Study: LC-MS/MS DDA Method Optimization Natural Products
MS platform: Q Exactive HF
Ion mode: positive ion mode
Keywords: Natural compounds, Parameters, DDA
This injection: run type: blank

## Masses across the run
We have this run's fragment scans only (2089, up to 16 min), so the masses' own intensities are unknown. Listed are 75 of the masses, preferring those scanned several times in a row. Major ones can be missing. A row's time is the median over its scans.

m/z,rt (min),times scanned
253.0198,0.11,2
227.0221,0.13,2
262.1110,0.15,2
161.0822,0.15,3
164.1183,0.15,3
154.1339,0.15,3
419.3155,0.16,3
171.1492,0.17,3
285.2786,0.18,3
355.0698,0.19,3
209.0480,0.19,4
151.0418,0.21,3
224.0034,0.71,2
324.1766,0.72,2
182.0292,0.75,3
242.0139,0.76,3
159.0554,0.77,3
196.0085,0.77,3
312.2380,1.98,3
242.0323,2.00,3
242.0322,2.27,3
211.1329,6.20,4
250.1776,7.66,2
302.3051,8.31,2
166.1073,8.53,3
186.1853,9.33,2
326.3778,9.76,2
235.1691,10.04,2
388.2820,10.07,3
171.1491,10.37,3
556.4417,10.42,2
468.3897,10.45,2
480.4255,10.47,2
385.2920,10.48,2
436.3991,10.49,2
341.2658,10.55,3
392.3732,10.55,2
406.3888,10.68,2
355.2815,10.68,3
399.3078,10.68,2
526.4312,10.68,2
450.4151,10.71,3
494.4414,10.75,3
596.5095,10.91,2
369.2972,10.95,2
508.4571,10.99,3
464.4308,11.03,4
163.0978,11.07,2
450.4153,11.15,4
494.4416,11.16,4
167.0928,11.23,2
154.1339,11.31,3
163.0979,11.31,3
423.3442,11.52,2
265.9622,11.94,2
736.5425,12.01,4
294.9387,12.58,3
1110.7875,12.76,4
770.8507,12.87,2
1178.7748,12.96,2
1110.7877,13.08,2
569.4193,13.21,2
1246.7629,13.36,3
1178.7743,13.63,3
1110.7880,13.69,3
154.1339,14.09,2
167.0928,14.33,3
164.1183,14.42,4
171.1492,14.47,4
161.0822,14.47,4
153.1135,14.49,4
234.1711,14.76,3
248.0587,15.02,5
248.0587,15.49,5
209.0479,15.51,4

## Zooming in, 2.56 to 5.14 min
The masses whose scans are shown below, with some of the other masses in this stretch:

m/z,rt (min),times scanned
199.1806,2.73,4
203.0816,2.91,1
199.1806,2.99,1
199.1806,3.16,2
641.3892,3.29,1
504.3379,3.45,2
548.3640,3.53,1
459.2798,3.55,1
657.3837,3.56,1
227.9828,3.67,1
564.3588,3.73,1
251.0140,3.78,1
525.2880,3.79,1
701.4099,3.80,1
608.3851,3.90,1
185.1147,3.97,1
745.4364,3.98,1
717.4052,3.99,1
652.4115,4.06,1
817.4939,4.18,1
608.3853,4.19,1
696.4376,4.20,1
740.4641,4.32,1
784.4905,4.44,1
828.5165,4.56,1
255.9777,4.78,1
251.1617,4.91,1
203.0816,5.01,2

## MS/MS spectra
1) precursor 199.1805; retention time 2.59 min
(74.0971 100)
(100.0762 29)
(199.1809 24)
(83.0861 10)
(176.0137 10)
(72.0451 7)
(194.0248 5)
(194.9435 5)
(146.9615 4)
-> Ion C11H23N2O+, likely [M+H]+ of C11H22N2O; structure open. Class: Organic carbonic acids and derivatives.
Possible structures for C11H22N2O [M+H]+ (probability):
0.45 3-cyclohexyl-1,1-diethylurea, CCN(CC)C(=O)NC1CCCCC1
0.55 not listed
Peak formulas, by exact mass:
72.0451 C3H6NO+
74.0971 C4H12N+
83.0861 C6H11+
100.0762 C5H10NO+ (C6H13N lost)
199.1809 C11H23N2O+ precursor

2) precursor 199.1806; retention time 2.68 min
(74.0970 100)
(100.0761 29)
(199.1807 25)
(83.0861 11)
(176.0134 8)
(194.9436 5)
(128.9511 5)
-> Ion C11H23N2O+, likely [M+H]+ of C11H22N2O; structure open. Class: Organic carbonic acids and derivatives.
Possible structures for C11H22N2O [M+H]+ (probability):
0.20 3-cyclohexyl-1,1-diethylurea, CCN(CC)C(=O)NC1CCCCC1
0.80 not listed
Peak formulas, by exact mass:
74.0970 C4H12N+
83.0861 C6H11+
100.0761 C5H10NO+ (C6H13N lost)
199.1807 C11H23N2O+ precursor

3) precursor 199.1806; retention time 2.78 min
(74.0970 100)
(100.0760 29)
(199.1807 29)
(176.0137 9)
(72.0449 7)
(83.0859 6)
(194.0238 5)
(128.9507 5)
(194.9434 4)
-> Ion C11H23N2O+, likely [M+H]+ of C11H22N2O; structure open. Class: Organic carbonic acids and derivatives.
Possible structures for C11H22N2O [M+H]+ (probability):
0.20 3-cyclohexyl-1,1-diethylurea, CCN(CC)C(=O)NC1CCCCC1
0.80 not listed
Peak formulas, by exact mass:
72.0449 C3H6NO+
74.0970 C4H12N+
83.0859 C6H11+
100.0760 C5H10NO+ (C6H13N lost)
199.1807 C11H23N2O+ precursor

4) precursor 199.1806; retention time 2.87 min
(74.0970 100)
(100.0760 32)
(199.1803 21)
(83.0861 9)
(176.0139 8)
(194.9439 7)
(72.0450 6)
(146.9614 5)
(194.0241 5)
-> Ion C11H23N2O+, likely [M+H]+ of C11H22N2O; structure open. Class: Organic carbonic acids and derivatives.
Possible structures for C11H22N2O [M+H]+ (probability):
0.20 3-cyclohexyl-1,1-diethylurea, CCN(CC)C(=O)NC1CCCCC1
0.80 not listed
Peak formulas, by exact mass:
72.0450 C3H6NO+
74.0970 C4H12N+
83.0861 C6H11+
100.0760 C5H10NO+ (C6H13N lost)
199.1803 C11H23N2O+ precursor

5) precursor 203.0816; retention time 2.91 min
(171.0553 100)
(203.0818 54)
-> Composition C11H11N2O2+; not identified further. This scan alone may not settle the call.
Peak formulas, by exact mass:
171.0553 C10H7N2O+ (CH4O lost)
203.0818 C11H11N2O2+ precursor

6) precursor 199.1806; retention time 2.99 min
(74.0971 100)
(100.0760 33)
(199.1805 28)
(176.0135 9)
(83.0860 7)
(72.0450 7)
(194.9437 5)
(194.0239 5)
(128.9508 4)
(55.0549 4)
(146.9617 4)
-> Ion C11H23N2O+, likely [M+H]+ of C11H22N2O; structure open. Class: Organic carbonic acids and derivatives.
Possible structures for C11H22N2O [M+H]+ (probability):
0.45 3-cyclohexyl-1,1-diethylurea, CCN(CC)C(=O)NC1CCCCC1
0.55 not listed
Peak formulas, by exact mass:
55.0549 C4H7+
72.0450 C3H6NO+
74.0971 C4H12N+
83.0860 C6H11+
100.0760 C5H10NO+ (C6H13N lost)
199.1805 C11H23N2O+ precursor

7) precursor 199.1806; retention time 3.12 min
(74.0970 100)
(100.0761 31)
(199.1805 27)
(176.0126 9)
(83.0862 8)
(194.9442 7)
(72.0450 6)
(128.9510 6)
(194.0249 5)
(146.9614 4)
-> Ion C11H23N2O+, likely [M+H]+ of C11H22N2O; structure open. Class: Organic carbonic acids and derivatives.
Possible structures for C11H22N2O [M+H]+ (probability):
0.20 3-cyclohexyl-1,1-diethylurea, CCN(CC)C(=O)NC1CCCCC1
0.80 not listed
Peak formulas, by exact mass:
72.0450 C3H6NO+
74.0970 C4H12N+
83.0862 C6H11+
100.0761 C5H10NO+ (C6H13N lost)
199.1805 C11H23N2O+ precursor

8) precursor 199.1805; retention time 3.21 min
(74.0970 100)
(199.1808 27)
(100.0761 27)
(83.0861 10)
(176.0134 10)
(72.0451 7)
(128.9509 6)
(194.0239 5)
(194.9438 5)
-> Ion C11H23N2O+, likely [M+H]+ of C11H22N2O; structure open. Class: Organic carbonic acids and derivatives.
Possible structures for C11H22N2O [M+H]+ (probability):
0.45 3-cyclohexyl-1,1-diethylurea, CCN(CC)C(=O)NC1CCCCC1
0.55 not listed
Peak formulas, by exact mass:
72.0451 C3H6NO+
74.0970 C4H12N+
83.0861 C6H11+
100.0761 C5H10NO+ (C6H13N lost)
199.1808 C11H23N2O+ precursor

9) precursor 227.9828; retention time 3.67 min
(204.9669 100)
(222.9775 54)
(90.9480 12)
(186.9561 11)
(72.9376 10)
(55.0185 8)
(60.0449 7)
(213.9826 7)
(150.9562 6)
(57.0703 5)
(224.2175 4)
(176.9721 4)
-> Reads as inorganic or metal-containing ion.

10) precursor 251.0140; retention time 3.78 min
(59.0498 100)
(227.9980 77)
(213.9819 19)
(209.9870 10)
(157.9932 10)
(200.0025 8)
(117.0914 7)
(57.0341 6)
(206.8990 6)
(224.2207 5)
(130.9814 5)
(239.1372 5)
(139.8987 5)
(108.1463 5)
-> No annotation.

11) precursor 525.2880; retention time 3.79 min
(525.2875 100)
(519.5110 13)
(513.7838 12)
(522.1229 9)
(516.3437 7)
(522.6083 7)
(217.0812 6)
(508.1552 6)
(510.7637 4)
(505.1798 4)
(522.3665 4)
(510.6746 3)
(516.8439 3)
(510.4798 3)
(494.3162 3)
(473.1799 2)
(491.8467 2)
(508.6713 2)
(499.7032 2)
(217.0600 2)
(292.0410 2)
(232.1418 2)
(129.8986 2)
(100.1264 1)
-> Composition C22H46NaO12+; not identified further. This ion alone may not settle the call.

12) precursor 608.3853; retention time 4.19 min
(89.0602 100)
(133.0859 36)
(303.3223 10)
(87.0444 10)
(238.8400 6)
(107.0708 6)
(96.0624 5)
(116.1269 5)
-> HO-PEG13-OH, OCCOCCOCCOCCOCCOCCOCCOCCOCCOCCOCCOCCOCCO; C26H54O14, [M+NH4]+. No standard was run. Class: Organooxygen compounds.
Possible structures for C26H54O14 [M+NH4]+ (probability):
0.94 HO-PEG13-OH, OCCOCCOCCOCCOCCOCCOCCOCCOCCOCCOCCOCCOCCO
0.06 not listed
Peak formulas, by exact mass:
87.0444 C4H7O2+
89.0602 C4H9O2+ (piece *CCOCCO)
107.0708 C4H11O3+ (piece *OCCOCCO)
133.0859 C6H13O3+ (piece *CCOCCOCCO)

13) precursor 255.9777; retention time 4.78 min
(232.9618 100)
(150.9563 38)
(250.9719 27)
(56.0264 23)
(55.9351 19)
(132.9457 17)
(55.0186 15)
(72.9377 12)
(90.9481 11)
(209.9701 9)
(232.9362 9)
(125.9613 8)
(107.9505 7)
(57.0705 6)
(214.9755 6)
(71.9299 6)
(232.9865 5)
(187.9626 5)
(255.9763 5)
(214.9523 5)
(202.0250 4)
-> Reads as inorganic or metal-containing ion.

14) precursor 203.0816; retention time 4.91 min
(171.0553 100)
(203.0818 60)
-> Ion C11H11N2O2+, likely [M+H]+ of C11H10N2O2; structure open.
Peak formulas, by exact mass:
171.0553 C10H7N2O+ (CH4O lost)
203.0818 C11H11N2O2+ precursor

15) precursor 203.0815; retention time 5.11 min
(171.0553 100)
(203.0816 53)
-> Ion C11H11N2O2+, likely [M+H]+ of C11H10N2O2; structure open.
Peak formulas, by exact mass:
171.0553 C10H7N2O+ (CH4O lost)
203.0816 C11H11N2O2+ precursor

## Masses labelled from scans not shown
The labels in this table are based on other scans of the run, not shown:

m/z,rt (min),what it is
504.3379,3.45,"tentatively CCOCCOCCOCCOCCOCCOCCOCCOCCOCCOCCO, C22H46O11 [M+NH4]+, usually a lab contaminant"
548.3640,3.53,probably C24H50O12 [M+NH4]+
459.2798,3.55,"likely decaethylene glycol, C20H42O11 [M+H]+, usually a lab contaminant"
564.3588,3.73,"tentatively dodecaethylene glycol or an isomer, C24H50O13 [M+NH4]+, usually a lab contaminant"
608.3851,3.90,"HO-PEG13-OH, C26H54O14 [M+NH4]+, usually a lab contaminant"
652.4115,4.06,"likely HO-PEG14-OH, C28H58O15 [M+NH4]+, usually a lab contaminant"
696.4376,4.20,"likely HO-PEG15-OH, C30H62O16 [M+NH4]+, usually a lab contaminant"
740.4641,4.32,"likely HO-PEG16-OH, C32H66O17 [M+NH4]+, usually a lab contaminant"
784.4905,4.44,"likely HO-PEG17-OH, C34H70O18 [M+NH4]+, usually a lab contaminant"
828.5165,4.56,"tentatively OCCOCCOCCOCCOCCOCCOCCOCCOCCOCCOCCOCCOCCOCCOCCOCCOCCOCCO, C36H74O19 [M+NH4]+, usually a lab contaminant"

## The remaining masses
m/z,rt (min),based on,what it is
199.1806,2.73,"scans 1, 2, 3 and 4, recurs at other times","probably C11H22N2O [M+H]+ (perhaps background, or a peak's tail)"
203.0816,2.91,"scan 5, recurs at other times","probably C11H11N2O2+ (perhaps background, or a peak's tail)"
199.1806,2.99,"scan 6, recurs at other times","probably C11H22N2O [M+H]+ (perhaps background, or a peak's tail)"
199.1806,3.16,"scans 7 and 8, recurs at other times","probably C11H22N2O [M+H]+ (perhaps background, or a peak's tail)"
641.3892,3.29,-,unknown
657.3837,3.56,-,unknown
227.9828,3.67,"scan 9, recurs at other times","probably an inorganic or metal-containing ion (perhaps background, or a peak's tail)"
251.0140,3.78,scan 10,unknown
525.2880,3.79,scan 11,probably C22H46NaO12+
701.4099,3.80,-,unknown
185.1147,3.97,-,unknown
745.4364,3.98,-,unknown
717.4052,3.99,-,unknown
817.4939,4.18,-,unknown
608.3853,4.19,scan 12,"HO-PEG13-OH, C26H54O14 [M+NH4]+, usually a lab contaminant"
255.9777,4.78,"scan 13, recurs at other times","probably an inorganic or metal-containing ion (perhaps background, or a peak's tail)"
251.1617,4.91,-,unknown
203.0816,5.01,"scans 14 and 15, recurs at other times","probably C11H10N2O2 [M+H]+ (perhaps background, or a peak's tail)"